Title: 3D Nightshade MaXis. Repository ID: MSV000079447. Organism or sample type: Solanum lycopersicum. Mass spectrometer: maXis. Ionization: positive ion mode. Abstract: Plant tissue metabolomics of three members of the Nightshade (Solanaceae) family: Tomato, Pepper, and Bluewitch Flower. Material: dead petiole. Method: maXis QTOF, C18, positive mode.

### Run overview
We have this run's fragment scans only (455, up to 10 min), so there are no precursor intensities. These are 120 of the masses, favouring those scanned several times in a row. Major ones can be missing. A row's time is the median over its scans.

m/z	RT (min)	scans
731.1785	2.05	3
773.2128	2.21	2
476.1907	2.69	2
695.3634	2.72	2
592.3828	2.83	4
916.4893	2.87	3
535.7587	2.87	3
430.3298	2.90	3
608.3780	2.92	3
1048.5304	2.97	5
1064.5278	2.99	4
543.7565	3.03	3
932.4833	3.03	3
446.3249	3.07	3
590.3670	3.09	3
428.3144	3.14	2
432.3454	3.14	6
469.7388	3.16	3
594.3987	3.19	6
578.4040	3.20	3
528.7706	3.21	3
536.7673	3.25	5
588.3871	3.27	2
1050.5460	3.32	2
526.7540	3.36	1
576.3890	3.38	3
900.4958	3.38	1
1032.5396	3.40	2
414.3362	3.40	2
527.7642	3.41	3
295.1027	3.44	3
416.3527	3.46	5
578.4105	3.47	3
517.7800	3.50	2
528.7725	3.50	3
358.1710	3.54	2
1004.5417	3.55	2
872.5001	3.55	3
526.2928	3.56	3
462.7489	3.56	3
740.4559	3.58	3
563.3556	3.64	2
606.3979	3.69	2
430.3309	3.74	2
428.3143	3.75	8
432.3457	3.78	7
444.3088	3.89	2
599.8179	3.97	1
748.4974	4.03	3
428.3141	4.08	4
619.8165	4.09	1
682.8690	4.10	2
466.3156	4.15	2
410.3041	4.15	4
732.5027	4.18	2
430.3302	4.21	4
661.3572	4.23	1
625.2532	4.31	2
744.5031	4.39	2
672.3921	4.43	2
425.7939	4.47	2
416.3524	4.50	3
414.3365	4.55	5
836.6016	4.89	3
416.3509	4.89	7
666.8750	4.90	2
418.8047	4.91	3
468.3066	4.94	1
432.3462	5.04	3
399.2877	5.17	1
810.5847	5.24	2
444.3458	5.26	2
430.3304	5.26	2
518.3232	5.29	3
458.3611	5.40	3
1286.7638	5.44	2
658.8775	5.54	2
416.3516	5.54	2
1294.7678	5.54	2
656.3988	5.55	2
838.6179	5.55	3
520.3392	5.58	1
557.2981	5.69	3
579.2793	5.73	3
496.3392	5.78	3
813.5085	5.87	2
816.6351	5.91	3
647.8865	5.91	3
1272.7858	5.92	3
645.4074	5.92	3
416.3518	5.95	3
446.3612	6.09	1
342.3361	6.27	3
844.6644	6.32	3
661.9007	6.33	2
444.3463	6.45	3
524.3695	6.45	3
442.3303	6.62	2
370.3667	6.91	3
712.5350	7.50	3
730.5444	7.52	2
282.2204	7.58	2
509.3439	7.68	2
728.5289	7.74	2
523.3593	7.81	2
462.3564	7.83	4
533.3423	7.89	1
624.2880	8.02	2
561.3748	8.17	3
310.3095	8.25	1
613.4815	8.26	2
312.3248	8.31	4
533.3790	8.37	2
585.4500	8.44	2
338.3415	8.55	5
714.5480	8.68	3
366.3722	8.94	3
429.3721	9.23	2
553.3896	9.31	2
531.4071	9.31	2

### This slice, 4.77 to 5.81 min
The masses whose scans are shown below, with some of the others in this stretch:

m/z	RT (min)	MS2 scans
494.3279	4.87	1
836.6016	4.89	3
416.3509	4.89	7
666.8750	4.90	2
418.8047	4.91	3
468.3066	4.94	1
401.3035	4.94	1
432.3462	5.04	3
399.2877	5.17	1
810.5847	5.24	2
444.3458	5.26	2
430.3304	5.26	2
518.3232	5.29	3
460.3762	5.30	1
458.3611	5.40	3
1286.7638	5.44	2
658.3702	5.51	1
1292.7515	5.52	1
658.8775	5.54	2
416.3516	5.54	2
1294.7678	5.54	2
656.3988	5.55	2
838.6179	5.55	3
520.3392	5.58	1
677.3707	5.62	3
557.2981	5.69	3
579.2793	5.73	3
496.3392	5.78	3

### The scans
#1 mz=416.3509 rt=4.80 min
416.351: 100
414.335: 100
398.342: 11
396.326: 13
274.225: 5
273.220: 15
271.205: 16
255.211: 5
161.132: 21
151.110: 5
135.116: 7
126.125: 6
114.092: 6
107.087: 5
The ion is C27H46NO2+.

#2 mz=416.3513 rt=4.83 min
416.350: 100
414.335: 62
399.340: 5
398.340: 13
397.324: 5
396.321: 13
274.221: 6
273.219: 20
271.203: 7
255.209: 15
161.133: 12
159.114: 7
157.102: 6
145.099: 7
The ion is C27H46NO2+.

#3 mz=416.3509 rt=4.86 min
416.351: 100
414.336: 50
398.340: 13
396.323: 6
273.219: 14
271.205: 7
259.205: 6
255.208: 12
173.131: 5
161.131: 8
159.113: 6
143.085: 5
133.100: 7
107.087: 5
The ion is C27H46NO2+.

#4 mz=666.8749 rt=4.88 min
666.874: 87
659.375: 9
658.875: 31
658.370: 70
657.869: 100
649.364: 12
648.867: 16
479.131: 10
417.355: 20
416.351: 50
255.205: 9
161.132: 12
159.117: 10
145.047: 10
Neutral losses: H2O to 648.867. Fragments with one fitting formula: 159.117 C12H15+. No formula scored well. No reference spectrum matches.

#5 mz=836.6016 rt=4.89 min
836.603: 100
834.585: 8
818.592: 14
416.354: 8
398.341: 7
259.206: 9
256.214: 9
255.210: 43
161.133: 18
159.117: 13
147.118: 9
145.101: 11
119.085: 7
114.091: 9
Ion formula probably C51H82NO8+. Estimated probability 0.70.
Peak assignments: m/z 114.091 C6H12NO+ | m/z 119.085 C9H11+ | m/z 145.101 C11H13+ | m/z 159.117 C12H15+ | m/z 259.206 C18H27O+ | m/z 398.341 C27H44NO+ | m/z 416.354 C27H46NO2+ | m/z 818.592 C51H80NO7+ | m/z 836.603 C51H82NO8+ (precursor)

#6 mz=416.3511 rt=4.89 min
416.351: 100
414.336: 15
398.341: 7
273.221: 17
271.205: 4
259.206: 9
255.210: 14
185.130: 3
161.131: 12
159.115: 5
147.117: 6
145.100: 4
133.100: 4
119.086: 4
The ion is C27H46NO2+. Estimated probability 1.00. Class: Steroids and steroid derivatives.
Peak assignments: m/z 119.086 C9H11+ | m/z 133.100 C10H13+ | m/z 145.100 C11H13+ | m/z 159.115 C12H15+ | m/z 259.206 C18H27O+ | m/z 271.205 C19H27O+ | m/z 273.221 C19H29O+ | m/z 398.341 C27H44NO+ | m/z 416.351 C27H46NO2+ (precursor)

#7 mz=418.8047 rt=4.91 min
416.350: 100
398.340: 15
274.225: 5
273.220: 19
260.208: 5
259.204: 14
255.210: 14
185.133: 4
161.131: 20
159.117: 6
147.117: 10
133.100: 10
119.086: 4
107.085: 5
Fragments with one fitting formula: 159.117 C12H15+. No formula scored well. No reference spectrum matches.

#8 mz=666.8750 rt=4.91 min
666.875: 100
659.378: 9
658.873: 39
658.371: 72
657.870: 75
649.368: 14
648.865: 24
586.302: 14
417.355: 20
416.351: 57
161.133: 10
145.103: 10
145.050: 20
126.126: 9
Neutral losses: H2O to 648.865. Fragments with one fitting formula: 126.126 C8H16N+. No formula scored well. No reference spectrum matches.

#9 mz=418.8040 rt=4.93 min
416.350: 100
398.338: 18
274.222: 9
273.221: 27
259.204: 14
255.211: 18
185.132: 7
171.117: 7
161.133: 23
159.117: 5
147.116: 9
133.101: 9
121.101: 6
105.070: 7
Fragments with one fitting formula: 171.117 C13H15+, 159.117 C12H15+, 133.101 C10H13+, 105.070 C8H9+. No formula scored well. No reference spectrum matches.

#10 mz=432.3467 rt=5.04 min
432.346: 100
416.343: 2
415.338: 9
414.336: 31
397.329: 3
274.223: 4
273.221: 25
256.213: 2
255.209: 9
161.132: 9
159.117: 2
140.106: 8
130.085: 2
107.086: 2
Ion C27H46NO3+, likely [M+H]+ of C27H45NO3; structure open. Estimated probability 0.96.
Peak assignments: m/z 107.086 C8H11+ | m/z 130.085 C6H12NO2+ | m/z 140.106 C8H14NO+ | m/z 159.117 C12H15+ | m/z 273.221 C19H29O+ | m/z 414.336 C27H44NO2+ | m/z 432.346 C27H46NO3+ (precursor)
Chance of each structure for C27H45NO3 [M+H]+: CC1CNC2(OC3CC4C5CCC6CC(O)CCC6(C)C5CCC4(C)C3C2C)C(O)C1 (0.09) | CC1CNC2C(C)C3C(CC4C5CCC6CC(O)CCC6(C)C5CCC43C)OC2(O)C1 (0.04) | CC1CNC2(CC1O)OC1CC3C4CCC5CC(O)CCC5(C)C4CCC3(C)C1C2C (0.04) | not listed (0.83)

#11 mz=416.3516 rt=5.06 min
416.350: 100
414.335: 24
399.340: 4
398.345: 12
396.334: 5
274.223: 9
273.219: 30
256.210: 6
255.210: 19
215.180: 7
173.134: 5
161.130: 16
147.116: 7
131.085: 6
The ion is C27H46NO2+.

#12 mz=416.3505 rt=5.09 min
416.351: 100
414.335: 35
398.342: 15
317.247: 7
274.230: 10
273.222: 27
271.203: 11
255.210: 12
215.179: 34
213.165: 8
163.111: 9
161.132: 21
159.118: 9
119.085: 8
The ion is C27H46NO2+. Estimated probability 1.00. Class: Steroids and steroid derivatives.
Peak assignments: m/z 119.085 C9H11+ | m/z 163.111 C11H15O+ | m/z 213.165 C16H21+ | m/z 215.179 C16H23+ | m/z 273.222 C19H29O+ | m/z 317.247 C21H33O2+ | m/z 398.342 C27H44NO+ | m/z 416.351 C27H46NO2+ (precursor)

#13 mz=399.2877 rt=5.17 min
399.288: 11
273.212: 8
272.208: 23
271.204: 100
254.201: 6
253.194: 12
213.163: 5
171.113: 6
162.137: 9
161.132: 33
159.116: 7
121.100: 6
Ion formula probably C26H39O3+. Estimated probability 0.65.
Peak assignments: m/z 121.100 C9H13+ | m/z 159.116 C12H15+ | m/z 213.163 C16H21+ | m/z 253.194 C19H25+ | m/z 271.204 C19H27O+ | m/z 399.288 C26H39O3+ (precursor)
Chance of each structure for C26H38O3 [M+H]+: Testosterone hexahydrobenzoate, CC12CCC(=O)C=C1CCC1C2CCC2(C)C(OC(=O)C3CCCCC3)CCC12 (0.22) | not listed (0.78)

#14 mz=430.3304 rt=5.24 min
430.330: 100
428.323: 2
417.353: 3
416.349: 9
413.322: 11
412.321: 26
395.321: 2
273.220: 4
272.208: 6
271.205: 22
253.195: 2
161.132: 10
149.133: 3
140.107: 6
The ion is C27H44NO3+. Estimated probability 0.96.
Peak assignments: m/z 140.107 C8H14NO+ | m/z 149.133 C11H17+ | m/z 253.195 C19H25+ | m/z 271.205 C19H27O+ | m/z 273.220 C19H29O+ | m/z 412.321 C27H42NO2+

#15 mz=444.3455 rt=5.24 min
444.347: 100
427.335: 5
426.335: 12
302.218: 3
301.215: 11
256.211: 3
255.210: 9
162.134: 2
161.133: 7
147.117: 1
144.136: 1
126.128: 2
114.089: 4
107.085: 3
Ion C28H46NO3+, likely [M+H]+ of C28H45NO3; structure open. Estimated probability 0.97. Class: Steroids and steroid derivatives.
Peak assignments: m/z 107.085 C8H11+ | m/z 126.128 C8H16N+ | m/z 301.215 C20H29O2+ | m/z 426.335 C28H44NO2+ | m/z 444.347 C28H46NO3+ (precursor)
Chance of each structure for C28H45NO3 [M+H]+: CC1CCC2(OC3CC4C5CCC6CC(O)CCC6(C)C5CCC4(C)C3C2C)N(C=O)C1 (0.22) | CC1CCC2(NC1)OC1CC3C4CCC5CC(OC=O)CCC5(C)C4CCC3(C)C1C2C (in silico) (0.07) | not listed (0.71)

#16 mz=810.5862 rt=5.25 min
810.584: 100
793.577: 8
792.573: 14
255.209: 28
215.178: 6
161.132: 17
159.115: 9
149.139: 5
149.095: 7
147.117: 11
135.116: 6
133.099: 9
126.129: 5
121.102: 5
Neutral losses: H2O to 792.573. Fragments with one fitting formula: 149.139 C5H17N4O+, 121.102 C9H13+. No formula scored well. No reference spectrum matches.

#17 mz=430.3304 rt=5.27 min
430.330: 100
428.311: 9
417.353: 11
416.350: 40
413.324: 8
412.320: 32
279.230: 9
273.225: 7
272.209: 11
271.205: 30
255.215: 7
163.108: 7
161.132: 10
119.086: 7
Ion formula probably C27H44NO3+.

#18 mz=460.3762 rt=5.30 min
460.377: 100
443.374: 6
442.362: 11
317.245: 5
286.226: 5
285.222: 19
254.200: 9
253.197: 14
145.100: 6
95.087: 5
Ion formula probably C29H50NO3+.

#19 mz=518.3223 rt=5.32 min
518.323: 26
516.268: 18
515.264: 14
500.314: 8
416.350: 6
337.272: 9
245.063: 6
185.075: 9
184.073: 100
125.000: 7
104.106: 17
Fragments are those of a lysophosphatidylcholine. Mass fits LPC 18:3, C26H48NO7P, as [M+H]+.
Peak assignments: m/z 104.106 C5H14NO+ | m/z 125.000 C2H6O4P+ | m/z 184.073 C5H15NO4P+ | m/z 337.272 C21H37O3+ | m/z 500.314 C26H47NO6P+ | m/z 518.323 C26H49NO7P+ (precursor)

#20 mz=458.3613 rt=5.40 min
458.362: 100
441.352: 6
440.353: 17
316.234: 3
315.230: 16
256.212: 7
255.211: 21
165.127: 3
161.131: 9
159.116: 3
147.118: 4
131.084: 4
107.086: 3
The ion is C29H48NO3+. Estimated probability 1.00. Class: Steroids and steroid derivatives.
Peak assignments: m/z 107.086 C8H11+ | m/z 159.116 C12H15+ | m/z 165.127 C11H17O+ | m/z 315.230 C21H31O2+ | m/z 440.353 C29H46NO2+ | m/z 458.362 C29H48NO3+ (precursor)

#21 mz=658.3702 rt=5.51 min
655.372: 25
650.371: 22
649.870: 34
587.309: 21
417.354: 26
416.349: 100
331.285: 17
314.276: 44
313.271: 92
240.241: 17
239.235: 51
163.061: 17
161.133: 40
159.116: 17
Fragments with one fitting formula: 159.116 C12H15+. No formula scored well. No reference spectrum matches.

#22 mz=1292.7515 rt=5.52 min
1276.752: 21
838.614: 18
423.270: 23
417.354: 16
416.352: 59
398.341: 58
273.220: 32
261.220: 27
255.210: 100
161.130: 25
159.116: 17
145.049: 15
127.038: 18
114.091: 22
Fragments with one fitting formula: 159.116 C12H15+. No formula scored well. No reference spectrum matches.

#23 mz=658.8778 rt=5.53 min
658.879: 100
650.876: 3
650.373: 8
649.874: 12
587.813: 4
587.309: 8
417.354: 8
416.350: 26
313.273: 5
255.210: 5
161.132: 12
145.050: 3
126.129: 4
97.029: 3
No formula scored well. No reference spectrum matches.

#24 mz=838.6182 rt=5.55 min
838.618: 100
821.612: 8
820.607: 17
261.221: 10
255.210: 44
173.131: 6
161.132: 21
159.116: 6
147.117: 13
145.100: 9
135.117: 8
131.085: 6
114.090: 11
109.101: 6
Ion formula probably C51H84NO8+. Estimated probability 0.53.
Peak assignments: m/z 109.101 C8H13+ | m/z 114.090 C6H12NO+ | m/z 131.085 C10H11+ | m/z 135.117 C10H15+ | m/z 145.100 C11H13+ | m/z 159.116 C12H15+ | m/z 173.131 C13H17+ | m/z 261.221 C18H29O+ | m/z 820.607 C51H82NO7+ | m/z 838.618 C51H84NO8+ (precursor)
Chance of each structure for C51H83NO8 [M+H]+: CCC=CCC=CCC=CCCCCCCCC(=O)OCC1OC(OC2CCC3(C)C(CCC4C3CCC3(C)C4CC4OC5(CCC(C)CN5)C(C)C43)C2)C(O)C(O)C1O (in silico) (0.12) | not listed (0.88)

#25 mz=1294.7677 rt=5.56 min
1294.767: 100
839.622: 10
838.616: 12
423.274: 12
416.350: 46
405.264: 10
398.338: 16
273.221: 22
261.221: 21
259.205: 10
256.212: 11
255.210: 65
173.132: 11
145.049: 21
No formula scored well. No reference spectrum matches.

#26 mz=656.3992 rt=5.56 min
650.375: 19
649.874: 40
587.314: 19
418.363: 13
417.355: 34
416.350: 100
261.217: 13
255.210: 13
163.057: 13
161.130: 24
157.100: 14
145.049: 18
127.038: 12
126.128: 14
Fragments with one fitting formula: 126.128 C8H16N+. No formula scored well. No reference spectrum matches.

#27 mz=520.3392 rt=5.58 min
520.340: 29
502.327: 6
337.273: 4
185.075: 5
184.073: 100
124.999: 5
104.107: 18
LPC 18:2, C26H50NO7P, [M+H]+; lysophosphatidylcholine by its class-specific fragments. The chain is known only by its carbons and double bonds.
Peak assignments: m/z 104.107 C5H14NO+ | m/z 124.999 C2H6O4P+ | m/z 184.073 C5H15NO4P+ | m/z 502.327 C26H49NO6P+ | m/z 520.340 C26H51NO7P+ (precursor)

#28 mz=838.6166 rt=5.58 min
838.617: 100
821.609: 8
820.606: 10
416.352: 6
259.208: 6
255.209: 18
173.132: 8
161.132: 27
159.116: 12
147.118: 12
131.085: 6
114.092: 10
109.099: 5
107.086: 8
Ion formula probably C51H84NO8+. Estimated probability 0.53.
Peak assignments: m/z 107.086 C8H11+ | m/z 114.092 C6H12NO+ | m/z 131.085 C10H11+ | m/z 159.116 C12H15+ | m/z 173.132 C13H17+ | m/z 416.352 C27H46NO2+ | m/z 820.606 C51H82NO7+ | m/z 838.617 C51H84NO8+ (precursor)
Chance of each structure for C51H83NO8 [M+H]+: CCC=CCC=CCC=CCCCCCCCC(=O)OCC1OC(OC2CCC3(C)C(CCC4C3CCC3(C)C4CC4OC5(CCC(C)CN5)C(C)C43)C2)C(O)C(O)C1O (in silico) (0.12) | not listed (0.88)

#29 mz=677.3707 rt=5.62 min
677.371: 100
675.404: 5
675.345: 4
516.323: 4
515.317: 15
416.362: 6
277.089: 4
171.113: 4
Ion formula probably C31H58NaO14+.
Peak assignments: m/z 515.317 C25H48NaO9+ | m/z 677.371 C31H58NaO14+ (precursor)

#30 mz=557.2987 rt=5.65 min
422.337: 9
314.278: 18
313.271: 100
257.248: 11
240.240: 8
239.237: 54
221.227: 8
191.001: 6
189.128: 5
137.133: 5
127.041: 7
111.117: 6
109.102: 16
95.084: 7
Tentatively the lipid SQMG 16:0 (C25H48O11S, [M+H]+). Estimated probability 0.65.
Peak assignments: m/z 109.102 C8H13+ | m/z 111.117 C8H15+ | m/z 137.133 C10H17+ | m/z 189.128 C13H17O+ | m/z 191.001 C6H7O5S+ | m/z 221.227 C16H29+ | m/z 239.237 C16H31O+ | m/z 257.248 C16H33O2+ | m/z 313.271 C19H37O3+

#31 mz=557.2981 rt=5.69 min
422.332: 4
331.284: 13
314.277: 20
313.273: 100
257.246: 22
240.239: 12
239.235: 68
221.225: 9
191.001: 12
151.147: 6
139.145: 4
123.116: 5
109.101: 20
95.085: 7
Tentatively the lipid SQMG 16:0 (C25H48O11S, [M+H]+). Estimated probability 0.65.
Peak assignments: m/z 95.085 C7H11+ | m/z 109.101 C8H13+ | m/z 123.116 C9H15+ | m/z 151.147 C11H19+ | m/z 191.001 C6H7O5S+ | m/z 221.225 C16H29+ | m/z 239.235 C16H31O+ | m/z 257.246 C16H33O2+ | m/z 313.273 C19H37O3+ | m/z 331.284 C19H39O4+

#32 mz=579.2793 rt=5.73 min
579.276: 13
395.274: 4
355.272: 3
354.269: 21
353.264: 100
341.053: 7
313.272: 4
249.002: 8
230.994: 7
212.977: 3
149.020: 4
Elutes with scan 30, and together they fit one molecule, C25H48O11S, as [M+H]+ there and [M+Na]+ here. Probably SQMG 16:0, C25H48O11S, as [M+Na]+. Estimated probability 0.75.
Peak assignments: m/z 353.264 C19H38NaO4+ | m/z 579.276 C25H48NaO11S+ (precursor)

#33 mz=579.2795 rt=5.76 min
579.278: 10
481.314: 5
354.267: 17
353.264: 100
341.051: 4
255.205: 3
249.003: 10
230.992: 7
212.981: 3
Elutes with scan 30, and together they fit one molecule, C25H48O11S, as [M+H]+ there and [M+Na]+ here. Probably SQMG 16:0, C25H48O11S, as [M+Na]+. Estimated probability 0.74.
Peak assignments: m/z 353.264 C19H38NaO4+ | m/z 481.314 C25H46NaO7+ | m/z 579.278 C25H48NaO11S+ (precursor)

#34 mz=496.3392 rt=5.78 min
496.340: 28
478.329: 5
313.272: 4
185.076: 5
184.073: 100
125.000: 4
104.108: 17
Fragments are those of a lysophosphatidylcholine. Mass fits LPC 16:0, C24H50NO7P, as [M+H]+.
Peak assignments: m/z 104.108 C5H14NO+ | m/z 184.073 C5H15NO4P+ | m/z 313.272 C19H37O3+ | m/z 478.329 C24H49NO6P+ | m/z 496.340 C24H51NO7P+ (precursor)

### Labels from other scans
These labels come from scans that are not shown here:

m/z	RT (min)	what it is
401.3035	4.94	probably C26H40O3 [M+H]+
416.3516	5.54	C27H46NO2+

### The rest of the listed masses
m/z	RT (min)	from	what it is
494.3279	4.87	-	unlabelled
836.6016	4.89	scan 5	tentatively C51H82NO8+
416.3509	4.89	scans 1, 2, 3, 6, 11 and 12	probably C27H46NO2+
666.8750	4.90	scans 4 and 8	unlabelled
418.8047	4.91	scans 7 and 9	unlabelled
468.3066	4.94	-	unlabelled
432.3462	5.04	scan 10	probably C27H45NO3 [M+H]+
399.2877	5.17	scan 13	tentatively C26H39O3+
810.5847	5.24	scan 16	unlabelled
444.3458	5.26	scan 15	probably C28H45NO3 [M+H]+
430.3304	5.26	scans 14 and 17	C27H44NO3+
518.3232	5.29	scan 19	LPC 18:3, C26H48NO7P [M+H]+
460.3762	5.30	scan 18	tentatively C29H50NO3+
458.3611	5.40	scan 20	C29H48NO3+
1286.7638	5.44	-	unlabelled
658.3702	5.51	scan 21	unlabelled
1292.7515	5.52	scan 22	unlabelled
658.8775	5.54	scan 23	unlabelled
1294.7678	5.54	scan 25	unlabelled
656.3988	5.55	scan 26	unlabelled
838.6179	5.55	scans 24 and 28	tentatively C51H84NO8+
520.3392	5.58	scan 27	LPC 18:2, C26H50NO7P [M+H]+
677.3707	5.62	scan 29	tentatively C31H58NaO14+
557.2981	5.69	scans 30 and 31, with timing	probably [M+H]+ of the molecule that gives 579.2793 (likely SQMG 16:0)
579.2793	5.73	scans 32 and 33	likely SQMG 16:0, C25H48O11S [M+Na]+
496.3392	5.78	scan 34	LPC 16:0, C24H50NO7P [M+H]+

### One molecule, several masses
- At 5.73 min, 2 masses probably come from one molecule, likely SQMG 16:0 (C25H48O11S): 579.2793 [M+Na]+ and 557.2981 [M+H]+.